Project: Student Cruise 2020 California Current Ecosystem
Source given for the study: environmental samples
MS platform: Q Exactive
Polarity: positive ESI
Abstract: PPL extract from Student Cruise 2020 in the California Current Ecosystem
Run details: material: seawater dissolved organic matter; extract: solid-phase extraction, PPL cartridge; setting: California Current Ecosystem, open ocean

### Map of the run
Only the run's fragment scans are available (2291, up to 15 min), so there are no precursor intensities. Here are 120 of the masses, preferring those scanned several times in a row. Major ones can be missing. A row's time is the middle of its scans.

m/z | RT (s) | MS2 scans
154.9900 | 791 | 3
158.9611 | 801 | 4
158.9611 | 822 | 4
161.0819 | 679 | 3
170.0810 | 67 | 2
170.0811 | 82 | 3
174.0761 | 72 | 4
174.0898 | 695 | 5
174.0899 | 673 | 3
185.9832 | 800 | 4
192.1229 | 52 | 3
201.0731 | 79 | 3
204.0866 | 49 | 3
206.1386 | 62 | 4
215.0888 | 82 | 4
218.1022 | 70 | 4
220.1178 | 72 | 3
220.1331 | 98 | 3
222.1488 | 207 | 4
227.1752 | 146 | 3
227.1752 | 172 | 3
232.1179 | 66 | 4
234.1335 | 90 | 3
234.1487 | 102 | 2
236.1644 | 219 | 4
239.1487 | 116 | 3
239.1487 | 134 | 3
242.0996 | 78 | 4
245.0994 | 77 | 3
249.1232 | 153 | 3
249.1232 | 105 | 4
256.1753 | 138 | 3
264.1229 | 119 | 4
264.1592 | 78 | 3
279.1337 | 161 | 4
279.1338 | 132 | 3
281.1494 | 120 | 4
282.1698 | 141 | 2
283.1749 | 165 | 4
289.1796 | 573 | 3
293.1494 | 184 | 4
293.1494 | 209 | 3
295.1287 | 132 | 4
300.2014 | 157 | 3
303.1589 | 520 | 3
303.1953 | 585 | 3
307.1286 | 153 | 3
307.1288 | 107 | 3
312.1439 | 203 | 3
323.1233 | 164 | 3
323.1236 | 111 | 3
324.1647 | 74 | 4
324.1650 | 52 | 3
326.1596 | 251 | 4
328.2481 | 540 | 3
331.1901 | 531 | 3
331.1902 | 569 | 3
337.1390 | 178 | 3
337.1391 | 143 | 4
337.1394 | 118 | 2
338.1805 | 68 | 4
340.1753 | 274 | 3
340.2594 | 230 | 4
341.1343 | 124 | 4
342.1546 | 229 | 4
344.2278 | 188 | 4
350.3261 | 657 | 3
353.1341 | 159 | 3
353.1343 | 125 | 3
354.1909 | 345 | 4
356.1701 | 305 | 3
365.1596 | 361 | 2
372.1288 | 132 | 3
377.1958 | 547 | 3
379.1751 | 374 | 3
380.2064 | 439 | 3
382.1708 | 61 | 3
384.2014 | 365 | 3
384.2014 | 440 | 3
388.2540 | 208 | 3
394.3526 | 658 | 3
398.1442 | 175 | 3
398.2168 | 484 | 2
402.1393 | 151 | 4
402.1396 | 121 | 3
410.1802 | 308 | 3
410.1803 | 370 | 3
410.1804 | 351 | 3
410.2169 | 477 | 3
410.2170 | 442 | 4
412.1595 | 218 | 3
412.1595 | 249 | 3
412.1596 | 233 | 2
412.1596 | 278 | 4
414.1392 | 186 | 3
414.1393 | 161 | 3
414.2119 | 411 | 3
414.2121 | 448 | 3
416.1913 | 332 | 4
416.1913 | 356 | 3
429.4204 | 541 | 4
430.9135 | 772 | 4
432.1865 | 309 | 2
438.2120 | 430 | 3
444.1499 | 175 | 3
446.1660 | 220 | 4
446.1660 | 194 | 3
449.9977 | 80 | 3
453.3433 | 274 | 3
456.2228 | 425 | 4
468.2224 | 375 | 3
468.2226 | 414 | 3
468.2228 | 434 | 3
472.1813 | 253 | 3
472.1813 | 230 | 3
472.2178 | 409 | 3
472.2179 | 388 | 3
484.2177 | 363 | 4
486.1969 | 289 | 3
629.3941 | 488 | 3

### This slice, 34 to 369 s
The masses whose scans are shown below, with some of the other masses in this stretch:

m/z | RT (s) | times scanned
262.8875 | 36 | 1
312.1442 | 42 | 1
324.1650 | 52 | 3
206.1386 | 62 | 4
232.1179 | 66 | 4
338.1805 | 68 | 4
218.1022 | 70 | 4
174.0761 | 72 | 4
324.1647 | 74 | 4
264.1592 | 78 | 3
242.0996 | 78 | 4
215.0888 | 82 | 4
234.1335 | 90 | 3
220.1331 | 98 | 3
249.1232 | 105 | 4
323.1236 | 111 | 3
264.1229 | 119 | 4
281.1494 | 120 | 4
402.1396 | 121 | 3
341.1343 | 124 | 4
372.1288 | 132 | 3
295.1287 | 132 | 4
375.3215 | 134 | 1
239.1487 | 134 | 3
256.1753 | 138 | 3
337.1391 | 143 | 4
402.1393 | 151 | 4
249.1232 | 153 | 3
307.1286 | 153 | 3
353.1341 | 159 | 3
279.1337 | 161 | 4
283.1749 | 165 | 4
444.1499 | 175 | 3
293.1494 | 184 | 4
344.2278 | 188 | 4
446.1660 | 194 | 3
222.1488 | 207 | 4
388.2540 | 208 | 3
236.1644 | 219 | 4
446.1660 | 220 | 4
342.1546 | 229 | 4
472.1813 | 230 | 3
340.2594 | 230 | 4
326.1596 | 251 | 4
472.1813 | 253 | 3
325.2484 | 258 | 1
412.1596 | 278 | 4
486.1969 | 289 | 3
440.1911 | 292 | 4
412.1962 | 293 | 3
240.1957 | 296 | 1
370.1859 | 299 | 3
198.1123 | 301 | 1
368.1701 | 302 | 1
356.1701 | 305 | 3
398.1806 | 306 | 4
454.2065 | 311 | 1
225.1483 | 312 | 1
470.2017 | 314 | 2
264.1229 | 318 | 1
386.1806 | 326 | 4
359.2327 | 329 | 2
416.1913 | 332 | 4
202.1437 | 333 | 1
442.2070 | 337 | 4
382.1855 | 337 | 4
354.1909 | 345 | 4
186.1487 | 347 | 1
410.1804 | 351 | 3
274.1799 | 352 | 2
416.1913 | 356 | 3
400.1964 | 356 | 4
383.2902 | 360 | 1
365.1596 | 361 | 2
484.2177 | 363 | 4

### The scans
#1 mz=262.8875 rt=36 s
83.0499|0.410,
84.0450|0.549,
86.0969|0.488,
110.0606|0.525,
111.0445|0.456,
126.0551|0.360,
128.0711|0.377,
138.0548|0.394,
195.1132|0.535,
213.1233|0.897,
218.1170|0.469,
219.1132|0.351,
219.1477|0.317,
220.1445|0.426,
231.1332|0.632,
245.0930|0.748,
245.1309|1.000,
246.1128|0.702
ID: No annotation.

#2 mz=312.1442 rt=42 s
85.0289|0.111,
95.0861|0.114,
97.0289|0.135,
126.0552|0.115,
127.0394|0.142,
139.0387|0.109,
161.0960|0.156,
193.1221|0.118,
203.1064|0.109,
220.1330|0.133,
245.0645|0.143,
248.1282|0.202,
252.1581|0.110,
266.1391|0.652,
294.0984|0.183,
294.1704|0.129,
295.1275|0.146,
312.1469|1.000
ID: Tentatively Domoic acid, CC(=CC=CC(C)C(=O)O)C1CNC(C(=O)O)C1CC(=O)O or a related isomer (C15H21NO6, [M+H]+). (p = 0.61).
Ranked candidates for C15H21NO6 [M+H]+: Domoic acid, CC(=CC=CC(C)C(=O)O)C1CNC(C(=O)O)C1CC(=O)O 0.36; not listed 0.64
Fragment ions: 85.0289 C4H5O2+; 95.0861 C7H11+; 97.0289 C5H5O2+; 126.0552 C6H8NO2+ loss of C9H14O4; 127.0394 C6H7O3+ loss of C9H15NO3; 139.0387 C7H7O3+ loss of C8H15NO3; 161.0960 C11H13O+ loss of C4H9NO5; 193.1221 C12H17O2+ loss of C3H5NO4; 203.1064 C13H15O2+ loss of C2H7NO4; 220.1330 C13H18NO2+ loss of C2H4O4; 248.1282 C14H18NO3+ loss of CH2O2 + H2O; 266.1391 C14H20NO4+ loss of CH2O2; 312.1469 C15H22NO6+ precursor

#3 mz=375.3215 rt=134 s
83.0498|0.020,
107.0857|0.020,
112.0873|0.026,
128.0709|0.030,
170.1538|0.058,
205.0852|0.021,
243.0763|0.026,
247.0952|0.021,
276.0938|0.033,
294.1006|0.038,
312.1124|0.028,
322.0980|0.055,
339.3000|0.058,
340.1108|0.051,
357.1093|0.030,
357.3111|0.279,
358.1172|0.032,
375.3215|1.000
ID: Ranked ion formulas (unconfirmed): C20H43N2O4+, score 0.89. The first would be C20H42N2O4 as [M+H]+. Under C20H43N2O4+: fragment formulas: 357.3111 C20H41N2O3+, 170.1538 C10H20NO+, 128.0709 C6H10NO2+, 107.0857 C8H11+, 83.0498 C5H7O+.

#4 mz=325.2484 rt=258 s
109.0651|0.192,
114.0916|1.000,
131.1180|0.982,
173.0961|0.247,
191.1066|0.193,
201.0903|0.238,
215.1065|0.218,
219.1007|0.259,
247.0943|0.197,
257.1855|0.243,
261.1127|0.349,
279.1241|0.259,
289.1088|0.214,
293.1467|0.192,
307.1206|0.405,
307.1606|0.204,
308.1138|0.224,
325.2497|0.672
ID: By mass alone: 131.1180 C6H15N2O+, 114.0916 C6H12NO+, 109.0651 C7H9O+.

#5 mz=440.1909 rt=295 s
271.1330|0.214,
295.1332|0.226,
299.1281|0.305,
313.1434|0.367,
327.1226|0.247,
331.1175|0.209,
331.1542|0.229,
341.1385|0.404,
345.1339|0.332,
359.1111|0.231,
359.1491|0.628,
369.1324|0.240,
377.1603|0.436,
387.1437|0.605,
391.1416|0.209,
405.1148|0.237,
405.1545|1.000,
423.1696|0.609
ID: Ion C21H30NO9+, likely [M+NH4]+ of C21H26O9; structure open. (p = 0.96).
Fragment ions: 271.1330 C17H19O3+ loss of C4H11NO6; 295.1332 C19H19O3+; 299.1281 C18H19O4+; 313.1434 C19H21O4+; 331.1542 C19H23O5+ loss of C2H7NO4; 341.1385 C20H21O5+; 345.1339 C19H21O6+; 359.1491 C20H23O6+; 377.1603 C20H25O7+ loss of CH5NO2; 405.1545 C21H25O8+ loss of H2O + NH3

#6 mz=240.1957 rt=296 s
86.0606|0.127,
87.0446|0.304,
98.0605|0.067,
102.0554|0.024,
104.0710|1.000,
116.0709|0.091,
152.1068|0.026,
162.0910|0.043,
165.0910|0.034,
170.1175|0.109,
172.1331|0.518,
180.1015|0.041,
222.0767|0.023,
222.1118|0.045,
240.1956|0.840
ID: Ion C14H26NO2+, likely [M+H]+ of C14H25NO2; structure open. (p = 0.92).
Ranked candidates for C14H25NO2 [M+H]+: CC(C)=CCN(CC=C(C)C)CCCC(=O)O (in silico) 0.11; not listed 0.89
Fragment ions: 86.0606 C4H8NO+ loss of C10H18O; 87.0446 C4H7O2+ loss of C10H19N; 98.0605 C5H8NO+ loss of C9H18O; 104.0710 C4H10NO2+ loss of C10H16; 116.0709 C5H10NO2+ loss of C9H16; 170.1175 C9H16NO2+ loss of C5H10; 172.1331 C9H18NO2+ loss of C5H8; 240.1956 C14H26NO2+ precursor

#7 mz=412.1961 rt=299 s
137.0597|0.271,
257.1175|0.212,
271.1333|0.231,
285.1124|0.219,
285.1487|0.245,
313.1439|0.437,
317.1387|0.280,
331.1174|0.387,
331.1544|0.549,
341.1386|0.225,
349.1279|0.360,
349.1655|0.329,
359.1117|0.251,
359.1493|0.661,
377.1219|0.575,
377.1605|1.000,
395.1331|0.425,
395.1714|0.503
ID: Ion C20H30NO8+, likely [M+NH4]+ of C20H26O8; structure open. (p = 0.98).
Fragment ions: 137.0597 C8H9O2+; 271.1333 C17H19O3+; 285.1124 C17H17O4+; 285.1487 C18H21O3+; 313.1439 C19H21O4+; 317.1387 C18H21O5+; 331.1544 C19H23O5+; 341.1386 C20H21O5+; 349.1655 C19H25O6+ loss of CH5NO2; 359.1493 C20H23O6+ loss of 2 H2O + NH3; 377.1605 C20H25O7+ loss of H2O + NH3; 395.1714 C20H27O8+ loss of NH3

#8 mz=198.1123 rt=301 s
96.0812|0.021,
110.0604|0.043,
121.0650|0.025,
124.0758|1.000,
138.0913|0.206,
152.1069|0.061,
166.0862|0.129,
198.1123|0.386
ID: Ion C10H16NO3+, likely [M+H]+ of C10H15NO3; structure open. (p = 0.73).
Fragment ions: 110.0604 C6H8NO+ loss of C4H8O2; 124.0758 C7H10NO+ loss of C3H6O2; 138.0913 C8H12NO+ loss of C2H4O2; 152.1069 C9H14NO+ loss of CH2O2; 166.0862 C9H12NO2+ loss of CH4O; 198.1123 C10H16NO3+ precursor

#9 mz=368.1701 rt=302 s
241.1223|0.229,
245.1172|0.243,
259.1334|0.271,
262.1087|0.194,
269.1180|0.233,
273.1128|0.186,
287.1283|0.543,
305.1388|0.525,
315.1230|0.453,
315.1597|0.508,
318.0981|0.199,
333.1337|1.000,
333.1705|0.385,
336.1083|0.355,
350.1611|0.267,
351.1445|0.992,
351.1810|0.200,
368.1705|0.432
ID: The ion is C18H26NO7+. (p = 1.00).
Fragment ions: 241.1223 C16H17O2+; 245.1172 C15H17O3+ loss of C3H9NO4; 259.1334 C16H19O3+ loss of C2H7NO4; 262.1087 C14H16NO4+ loss of C4H10O3; 269.1180 C17H17O3+; 273.1128 C16H17O4+; 287.1283 C17H19O4+; 305.1388 C17H21O5+ loss of CH5NO2; 315.1230 C18H19O5+ loss of 2 H2O + NH3; 333.1337 C18H21O6+ loss of H2O + NH3; 350.1611 C18H24NO6+ loss of H2O; 351.1445 C18H23O7+ loss of NH3; 368.1705 C18H26NO7+ precursor

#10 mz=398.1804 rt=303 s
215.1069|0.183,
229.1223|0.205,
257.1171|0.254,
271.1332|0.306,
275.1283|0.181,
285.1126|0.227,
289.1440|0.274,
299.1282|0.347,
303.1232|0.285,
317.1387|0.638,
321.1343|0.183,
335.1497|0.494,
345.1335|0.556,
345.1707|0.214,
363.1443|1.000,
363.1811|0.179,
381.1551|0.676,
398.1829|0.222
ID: Ion C19H28NO8+, likely [M+NH4]+ of C19H24O8; structure open. (p = 0.98).
Fragment ions: 215.1069 C14H15O2+ loss of C5H13NO6; 229.1223 C15H17O2+ loss of C4H11NO6; 257.1171 C16H17O3+; 271.1332 C17H19O3+; 275.1283 C16H19O4+ loss of C3H9NO4; 285.1126 C17H17O4+; 289.1440 C17H21O4+ loss of C2H7NO4; 299.1282 C18H19O4+; 303.1232 C17H19O5+; 317.1387 C18H21O5+; 321.1343 C17H21O6+ loss of C2H7NO2; 335.1497 C18H23O6+ loss of CH5NO2; 345.1335 C19H21O6+ loss of 2 H2O + NH3; 363.1443 C19H23O7+ loss of H2O + NH3; 381.1551 C19H25O8+ loss of NH3; 398.1829 C19H28NO8+ precursor

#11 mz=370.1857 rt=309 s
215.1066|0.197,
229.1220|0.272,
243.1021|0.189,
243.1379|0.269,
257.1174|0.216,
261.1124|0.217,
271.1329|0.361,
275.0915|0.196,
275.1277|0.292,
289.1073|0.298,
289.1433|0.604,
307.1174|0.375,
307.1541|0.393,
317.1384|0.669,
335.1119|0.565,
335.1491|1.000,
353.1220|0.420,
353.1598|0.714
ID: Ion C18H28NO7+, likely [M+NH4]+ of C18H24O7; structure open. (p = 0.99).
Fragment ions: 243.1021 C15H15O3+; 243.1379 C16H19O2+; 257.1174 C16H17O3+; 261.1124 C15H17O4+; 271.1329 C17H19O3+; 275.0915 C15H15O5+; 289.1073 C16H17O5+; 307.1541 C17H23O5+ loss of CH5NO2; 317.1384 C18H21O5+ loss of 2 H2O + NH3; 335.1491 C18H23O6+ loss of H2O + NH3; 353.1598 C18H25O7+ loss of NH3

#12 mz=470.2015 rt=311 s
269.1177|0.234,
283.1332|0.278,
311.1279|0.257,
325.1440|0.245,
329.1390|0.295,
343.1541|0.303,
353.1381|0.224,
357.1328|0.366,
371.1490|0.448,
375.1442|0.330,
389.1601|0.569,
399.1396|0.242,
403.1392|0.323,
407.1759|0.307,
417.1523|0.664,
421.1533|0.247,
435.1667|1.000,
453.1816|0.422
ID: Ion C22H32NO10+, likely [M+NH4]+ of C22H28O10; structure open. (p = 0.94).
Fragment ions: 311.1279 C19H19O4+; 325.1440 C20H21O4+; 329.1390 C19H21O5+; 343.1541 C20H23O5+; 371.1490 C21H23O6+; 375.1442 C20H23O7+; 389.1601 C21H25O7+; 403.1392 C21H23O8+; 435.1667 C22H27O9+ loss of H2O + NH3

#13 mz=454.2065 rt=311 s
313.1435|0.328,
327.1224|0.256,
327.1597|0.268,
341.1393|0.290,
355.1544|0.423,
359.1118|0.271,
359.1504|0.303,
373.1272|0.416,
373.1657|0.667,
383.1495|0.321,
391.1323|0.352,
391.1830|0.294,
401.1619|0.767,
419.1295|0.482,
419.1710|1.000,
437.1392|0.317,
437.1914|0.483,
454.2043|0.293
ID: Ion C22H32NO9+, likely [M+NH4]+ of C22H28O9; structure open. (p = 0.95). Likely class: Prenol lipids.
Fragment ions: 313.1435 C19H21O4+; 327.1597 C20H23O4+; 341.1393 C20H21O5+; 355.1544 C21H23O5+; 359.1504 C20H23O6+; 373.1657 C21H25O6+; 383.1495 C22H23O6+; 401.1619 C22H25O7+ loss of 2 H2O + NH3; 419.1710 C22H27O8+ loss of H2O + NH3; 454.2043 C22H32NO9+ precursor

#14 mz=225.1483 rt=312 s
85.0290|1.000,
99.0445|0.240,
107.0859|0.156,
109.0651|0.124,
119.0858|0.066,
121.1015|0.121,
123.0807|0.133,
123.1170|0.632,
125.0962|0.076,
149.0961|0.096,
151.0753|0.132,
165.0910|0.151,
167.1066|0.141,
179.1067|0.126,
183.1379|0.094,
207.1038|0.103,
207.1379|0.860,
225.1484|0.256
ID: The ion is C13H21O3+. (p = 1.00).
Fragment ions: 85.0290 C4H5O2+ loss of C9H16O; 99.0445 C5H7O2+ loss of C8H14O; 107.0859 C8H11+ loss of C5H10O3; 109.0651 C7H9O+ loss of C6H12O2; 119.0858 C9H11+ loss of C4H10O3; 121.1015 C9H13+ loss of C4H8O3; 123.0807 C8H11O+ loss of C5H10O2; 123.1170 C9H15+ loss of C4H6O3; 125.0962 C8H13O+ loss of C5H8O2; 149.0961 C10H13O+ loss of C3H8O2; 151.0753 C9H11O2+ loss of C4H10O; 165.0910 C10H13O2+ loss of C3H8O; 167.1066 C10H15O2+ loss of C3H6O; 179.1067 C11H15O2+ loss of C2H6O; 183.1379 C11H19O2+ loss of C2H2O; 207.1379 C13H19O2+ loss of H2O; 225.1484 C13H21O3+ precursor

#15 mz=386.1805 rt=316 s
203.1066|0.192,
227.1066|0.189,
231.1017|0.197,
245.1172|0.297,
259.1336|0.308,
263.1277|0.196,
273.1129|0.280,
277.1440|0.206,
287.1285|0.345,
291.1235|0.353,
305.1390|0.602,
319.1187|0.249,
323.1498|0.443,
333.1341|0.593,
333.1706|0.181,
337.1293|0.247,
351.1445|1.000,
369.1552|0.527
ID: Ion C18H28NO8+, likely [M+NH4]+ of C18H24O8; structure open. (p = 0.98).
Fragment ions: 203.1066 C13H15O2+ loss of C5H13NO6; 227.1066 C15H15O2+; 245.1172 C15H17O3+; 259.1336 C16H19O3+; 263.1277 C15H19O4+ loss of C3H9NO4; 273.1129 C16H17O4+; 277.1440 C16H21O4+ loss of C2H7NO4; 287.1285 C17H19O4+; 291.1235 C16H19O5+; 305.1390 C17H21O5+; 319.1187 C17H19O6+; 323.1498 C17H23O6+ loss of CH5NO2; 333.1341 C18H21O6+ loss of 2 H2O + NH3; 337.1293 C17H21O7+; 351.1445 C18H23O7+ loss of H2O + NH3; 369.1552 C18H25O8+ loss of NH3

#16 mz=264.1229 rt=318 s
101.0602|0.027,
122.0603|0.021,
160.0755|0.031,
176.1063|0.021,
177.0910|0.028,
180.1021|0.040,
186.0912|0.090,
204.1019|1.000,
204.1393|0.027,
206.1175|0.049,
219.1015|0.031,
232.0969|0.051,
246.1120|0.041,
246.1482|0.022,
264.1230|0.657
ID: The ion is C14H18NO4+. (p = 1.00).
Fragment ions: 186.0912 C12H12NO+ loss of C2H6O3; 204.1019 C12H14NO2+ loss of C2H4O2; 206.1175 C12H16NO2+ loss of C2H2O2; 232.0969 C13H14NO3+ loss of CH4O; 264.1230 C14H18NO4+ precursor

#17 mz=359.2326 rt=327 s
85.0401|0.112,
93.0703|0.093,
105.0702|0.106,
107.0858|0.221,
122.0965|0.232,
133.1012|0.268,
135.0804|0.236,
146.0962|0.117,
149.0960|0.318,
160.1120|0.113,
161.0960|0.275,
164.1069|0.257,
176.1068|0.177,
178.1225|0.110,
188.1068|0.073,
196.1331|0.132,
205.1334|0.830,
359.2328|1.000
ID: The ion is C21H31N2O3+. (p = 0.93).
Fragment ions: 85.0401 C3H5N2O+; 93.0703 C7H9+; 105.0702 C8H9+; 107.0858 C8H11+; 122.0965 C8H12N+; 133.1012 C10H13+; 135.0804 C9H11O+; 146.0962 C10H12N+; 149.0960 C10H13O+; 160.1120 C11H14N+ loss of C10H17NO3; 161.0960 C11H13O+ loss of C10H18N2O2; 164.1069 C10H14NO+ loss of C11H17NO2; 176.1068 C11H14NO+ loss of C10H17NO2; 178.1225 C11H16NO+ loss of C10H15NO2; 188.1068 C12H14NO+ loss of C9H17NO2; 196.1331 C11H18NO2+ loss of C10H13NO; 205.1334 C12H17N2O+ loss of C9H14O2; 359.2328 C21H31N2O3+ precursor

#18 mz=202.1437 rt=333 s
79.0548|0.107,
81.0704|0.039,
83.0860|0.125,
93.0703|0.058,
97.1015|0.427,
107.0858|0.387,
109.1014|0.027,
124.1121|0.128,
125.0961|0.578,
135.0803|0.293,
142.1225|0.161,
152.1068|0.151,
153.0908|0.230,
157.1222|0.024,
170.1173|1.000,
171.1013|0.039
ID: Ion C10H20NO3+, likely [M+H]+ of C10H19NO3; structure open. (p = 0.99).
Ranked candidates for C10H19NO3 [M+H]+: methyl 9-amino-9-oxononanoate, COC(=O)CCCCCCCC(N)=O 0.42; 10-amino-10-oxodecanoic acid, NC(=O)CCCCCCCCC(=O)O 0.03; 8-amino-3,6-dimethyl-8-oxooctanoic acid, CC(CCC(C)CC(=O)O)CC(N)=O 0.03; not listed 0.52
Fragment ions: 79.0548 C6H7+; 83.0860 C6H11+ loss of C4H9NO3; 93.0703 C7H9+; 97.1015 C7H13+ loss of C3H7NO3; 107.0858 C8H11+; 124.1121 C8H14N+ loss of C2H6O3; 125.0961 C8H13O+ loss of C2H7NO2; 135.0803 C9H11O+; 142.1225 C8H16NO+ loss of C2H4O2; 152.1068 C9H14NO+; 153.0908 C9H13O2+; 170.1173 C9H16NO2+ loss of CH4O

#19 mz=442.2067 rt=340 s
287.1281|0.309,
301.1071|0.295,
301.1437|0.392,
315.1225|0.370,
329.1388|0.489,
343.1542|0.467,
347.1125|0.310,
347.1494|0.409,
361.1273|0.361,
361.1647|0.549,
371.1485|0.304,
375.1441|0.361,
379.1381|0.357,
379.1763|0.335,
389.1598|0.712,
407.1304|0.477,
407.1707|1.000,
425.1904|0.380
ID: Ion C21H32NO9+, likely [M+NH4]+ of C21H28O9; structure open. (p = 0.98).
Fragment ions: 301.1437 C18H21O4+; 329.1388 C19H21O5+; 343.1542 C20H23O5+; 347.1125 C18H19O7+; 347.1494 C19H23O6+; 361.1647 C20H25O6+; 375.1441 C20H23O7+; 379.1763 C20H27O7+ loss of CH5NO2; 389.1598 C21H25O7+ loss of 2 H2O + NH3; 407.1707 C21H27O8+ loss of H2O + NH3

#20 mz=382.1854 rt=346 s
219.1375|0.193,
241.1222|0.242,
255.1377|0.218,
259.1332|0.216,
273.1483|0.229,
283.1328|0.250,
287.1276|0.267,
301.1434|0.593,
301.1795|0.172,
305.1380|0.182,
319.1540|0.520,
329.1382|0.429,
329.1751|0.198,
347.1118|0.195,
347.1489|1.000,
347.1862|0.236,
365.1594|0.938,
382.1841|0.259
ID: Ion C19H28NO7+, likely [M+NH4]+ of C19H24O7; structure open. (p = 0.96).
Fragment ions: 241.1222 C16H17O2+; 259.1332 C16H19O3+ loss of C3H9NO4; 283.1328 C18H19O3+; 301.1434 C18H21O4+; 319.1540 C18H23O5+ loss of CH5NO2; 347.1489 C19H23O6+ loss of H2O + NH3; 382.1841 C19H28NO7+ precursor

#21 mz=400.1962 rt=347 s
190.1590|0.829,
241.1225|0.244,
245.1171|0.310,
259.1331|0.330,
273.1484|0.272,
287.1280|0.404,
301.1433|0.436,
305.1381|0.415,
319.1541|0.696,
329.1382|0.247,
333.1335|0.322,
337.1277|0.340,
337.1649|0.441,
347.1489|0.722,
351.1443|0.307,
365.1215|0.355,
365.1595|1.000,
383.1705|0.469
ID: The ion is C19H30NO8+. (p = 1.00).
Fragment ions: 190.1590 C13H20N+; 241.1225 C16H17O2+; 259.1331 C16H19O3+; 273.1484 C17H21O3+; 287.1280 C17H19O4+; 319.1541 C18H23O5+; 333.1335 C18H21O6+; 337.1649 C18H25O6+ loss of CH5NO2; 347.1489 C19H23O6+ loss of 2 H2O + NH3; 351.1443 C18H23O7+; 365.1595 C19H25O7+ loss of H2O + NH3; 383.1705 C19H27O8+ loss of NH3

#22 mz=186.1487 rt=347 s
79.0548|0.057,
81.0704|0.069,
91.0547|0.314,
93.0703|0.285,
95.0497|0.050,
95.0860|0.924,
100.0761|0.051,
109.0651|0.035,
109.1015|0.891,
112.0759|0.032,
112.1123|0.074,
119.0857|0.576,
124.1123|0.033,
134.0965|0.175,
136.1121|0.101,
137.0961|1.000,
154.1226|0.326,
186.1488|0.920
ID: The ion is C10H20NO2+. (p = 1.00).
Fragment ions: 79.0548 C6H7+; 81.0704 C6H9+ loss of C4H11NO2; 91.0547 C7H7+; 93.0703 C7H9+; 95.0497 C6H7O+; 95.0860 C7H11+ loss of C3H9NO2; 100.0761 C5H10NO+ loss of C5H10O; 109.1015 C8H13+ loss of C2H7NO2; 112.1123 C7H14N+ loss of C3H6O2; 119.0857 C9H11+; 134.0965 C9H12N+; 136.1121 C9H14N+; 137.0961 C9H13O+; 154.1226 C9H16NO+ loss of CH4O; 186.1488 C10H20NO2+ precursor

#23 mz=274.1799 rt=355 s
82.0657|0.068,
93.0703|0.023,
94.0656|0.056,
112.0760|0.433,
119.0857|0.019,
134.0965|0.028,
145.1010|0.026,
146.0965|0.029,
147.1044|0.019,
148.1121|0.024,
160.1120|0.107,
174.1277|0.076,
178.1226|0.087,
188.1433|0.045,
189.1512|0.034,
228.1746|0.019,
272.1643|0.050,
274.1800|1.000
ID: The ion is C17H24NO2+. (p = 1.00).
Fragment ions: 82.0657 C5H8N+ loss of C12H16O2; 93.0703 C7H9+ loss of C10H15NO2; 94.0656 C6H8N+ loss of C11H16O2; 112.0760 C6H10NO+ loss of C11H14O; 119.0857 C9H11+ loss of C8H13NO2; 134.0965 C9H12N+ loss of C8H12O2; 145.1010 C11H13+ loss of C6H11NO2; 146.0965 C10H12N+ loss of C7H12O2; 148.1121 C10H14N+ loss of C7H10O2; 160.1120 C11H14N+ loss of C6H10O2; 174.1277 C12H16N+ loss of C5H8O2; 178.1226 C11H16NO+ loss of C6H8O; 188.1433 C13H18N+ loss of C4H6O2; 228.1746 C16H22N+ loss of CH2O2; 274.1800 C17H24NO2+ precursor

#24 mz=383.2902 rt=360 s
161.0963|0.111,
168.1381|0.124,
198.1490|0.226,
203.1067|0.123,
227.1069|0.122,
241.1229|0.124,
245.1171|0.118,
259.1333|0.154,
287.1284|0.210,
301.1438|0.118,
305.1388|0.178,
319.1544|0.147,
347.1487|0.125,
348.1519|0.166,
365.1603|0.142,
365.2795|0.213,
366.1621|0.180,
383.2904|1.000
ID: Best ion formula, uncertain: C21H39N2O4+.

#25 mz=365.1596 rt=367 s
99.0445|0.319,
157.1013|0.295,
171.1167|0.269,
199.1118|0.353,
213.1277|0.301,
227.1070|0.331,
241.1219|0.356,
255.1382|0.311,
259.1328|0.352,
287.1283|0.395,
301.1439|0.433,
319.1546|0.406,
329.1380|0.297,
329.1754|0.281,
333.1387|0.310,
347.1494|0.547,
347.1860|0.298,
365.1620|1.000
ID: The ion is C19H25O7+. (p = 1.00).
Fragment ions: 99.0445 C5H7O2+; 157.1013 C12H13+; 171.1167 C13H15+ loss of C6H10O7; 199.1118 C14H15O+ loss of C5H10O6; 213.1277 C15H17O+ loss of C4H8O6; 227.1070 C15H15O2+ loss of C4H10O5; 255.1382 C17H19O2+ loss of C2H6O5; 259.1328 C16H19O3+ loss of C3H6O4; 287.1283 C17H19O4+ loss of C2H6O3; 301.1439 C18H21O4+ loss of CH2O2 + H2O; 319.1546 C18H23O5+ loss of CH2O2; 347.1494 C19H23O6+ loss of H2O; 365.1620 C19H25O7+ precursor

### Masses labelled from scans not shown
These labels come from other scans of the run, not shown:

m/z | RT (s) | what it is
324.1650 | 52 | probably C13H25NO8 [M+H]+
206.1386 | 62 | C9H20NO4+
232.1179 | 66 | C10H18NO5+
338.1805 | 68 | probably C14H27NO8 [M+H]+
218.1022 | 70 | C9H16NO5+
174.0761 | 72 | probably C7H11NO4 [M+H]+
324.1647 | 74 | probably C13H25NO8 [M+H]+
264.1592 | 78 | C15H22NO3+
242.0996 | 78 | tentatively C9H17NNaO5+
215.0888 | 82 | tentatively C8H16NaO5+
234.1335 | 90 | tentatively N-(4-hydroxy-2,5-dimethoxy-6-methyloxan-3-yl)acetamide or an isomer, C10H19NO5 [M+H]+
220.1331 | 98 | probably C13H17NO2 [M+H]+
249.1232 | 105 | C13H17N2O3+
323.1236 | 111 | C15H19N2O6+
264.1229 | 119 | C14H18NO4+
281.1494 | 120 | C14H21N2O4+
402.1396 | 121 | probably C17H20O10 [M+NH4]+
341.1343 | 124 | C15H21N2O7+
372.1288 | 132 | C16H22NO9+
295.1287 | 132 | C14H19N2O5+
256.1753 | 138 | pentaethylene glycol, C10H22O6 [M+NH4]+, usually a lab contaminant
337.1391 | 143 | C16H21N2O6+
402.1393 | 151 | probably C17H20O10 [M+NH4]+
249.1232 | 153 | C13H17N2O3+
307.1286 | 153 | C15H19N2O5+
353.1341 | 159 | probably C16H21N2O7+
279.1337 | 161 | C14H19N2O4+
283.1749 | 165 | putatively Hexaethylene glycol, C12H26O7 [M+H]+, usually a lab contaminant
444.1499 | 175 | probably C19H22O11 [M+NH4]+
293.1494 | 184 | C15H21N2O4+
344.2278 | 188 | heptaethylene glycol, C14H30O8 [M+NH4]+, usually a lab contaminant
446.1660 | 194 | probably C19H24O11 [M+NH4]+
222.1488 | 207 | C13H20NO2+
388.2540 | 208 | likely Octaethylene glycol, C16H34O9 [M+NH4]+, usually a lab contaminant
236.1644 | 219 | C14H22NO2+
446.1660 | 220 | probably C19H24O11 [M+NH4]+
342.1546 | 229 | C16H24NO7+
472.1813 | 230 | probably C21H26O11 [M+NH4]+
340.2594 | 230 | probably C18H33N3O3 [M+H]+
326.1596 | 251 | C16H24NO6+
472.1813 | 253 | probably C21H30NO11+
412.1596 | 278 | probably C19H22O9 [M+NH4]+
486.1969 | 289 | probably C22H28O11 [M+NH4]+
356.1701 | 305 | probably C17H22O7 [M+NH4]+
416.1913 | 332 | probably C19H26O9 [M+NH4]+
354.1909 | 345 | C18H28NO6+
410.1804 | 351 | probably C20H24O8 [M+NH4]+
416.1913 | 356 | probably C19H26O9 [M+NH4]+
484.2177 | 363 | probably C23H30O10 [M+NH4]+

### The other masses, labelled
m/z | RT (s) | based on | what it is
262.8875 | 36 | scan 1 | unlabelled
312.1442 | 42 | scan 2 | tentatively Domoic acid or an isomer, C15H21NO6 [M+H]+
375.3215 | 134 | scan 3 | unlabelled
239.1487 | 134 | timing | probably [M+H]+ of the molecule that gives 256.1753 (pentaethylene glycol), usually a lab contaminant
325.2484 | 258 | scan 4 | unlabelled
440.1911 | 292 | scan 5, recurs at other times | probably C21H26O9 [M+NH4]+ (perhaps background, or a peak's tail)
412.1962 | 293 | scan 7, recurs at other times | probably C20H26O8 [M+NH4]+ (perhaps background, or a peak's tail)
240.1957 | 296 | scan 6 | probably C14H25NO2 [M+H]+
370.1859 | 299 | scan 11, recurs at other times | probably C18H24O7 [M+NH4]+ (perhaps background, or a peak's tail)
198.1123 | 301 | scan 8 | probably C10H15NO3 [M+H]+
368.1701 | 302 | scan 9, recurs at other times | C18H26NO7+ (perhaps background, or a peak's tail)
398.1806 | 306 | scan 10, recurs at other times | probably C19H24O8 [M+NH4]+ (perhaps background, or a peak's tail)
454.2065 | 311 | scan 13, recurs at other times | probably C22H28O9 [M+NH4]+ (perhaps background, or a peak's tail)
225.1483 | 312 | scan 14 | C13H21O3+
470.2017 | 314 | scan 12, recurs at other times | probably C22H28O10 [M+NH4]+ (perhaps background, or a peak's tail)
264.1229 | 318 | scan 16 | C14H18NO4+
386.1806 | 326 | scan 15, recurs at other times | probably C18H24O8 [M+NH4]+ (perhaps background, or a peak's tail)
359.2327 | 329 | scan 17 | C21H31N2O3+
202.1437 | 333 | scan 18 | probably C10H19NO3 [M+H]+
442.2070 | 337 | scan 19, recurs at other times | probably C21H28O9 [M+NH4]+ (perhaps background, or a peak's tail)
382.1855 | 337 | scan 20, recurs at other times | probably C19H24O7 [M+NH4]+ (perhaps background, or a peak's tail)
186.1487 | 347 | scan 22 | C10H20NO2+
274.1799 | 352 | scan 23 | C17H24NO2+
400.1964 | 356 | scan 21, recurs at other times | C19H30NO8+ (perhaps background, or a peak's tail)
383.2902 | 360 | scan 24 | tentatively C21H39N2O4+
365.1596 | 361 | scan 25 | C19H25O7+

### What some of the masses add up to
- At 138 s, 2 masses probably come from one molecule, pentaethylene glycol (C10H22O6), usually a lab contaminant: 256.1753 [M+NH4]+ and 239.1487 [M+H]+.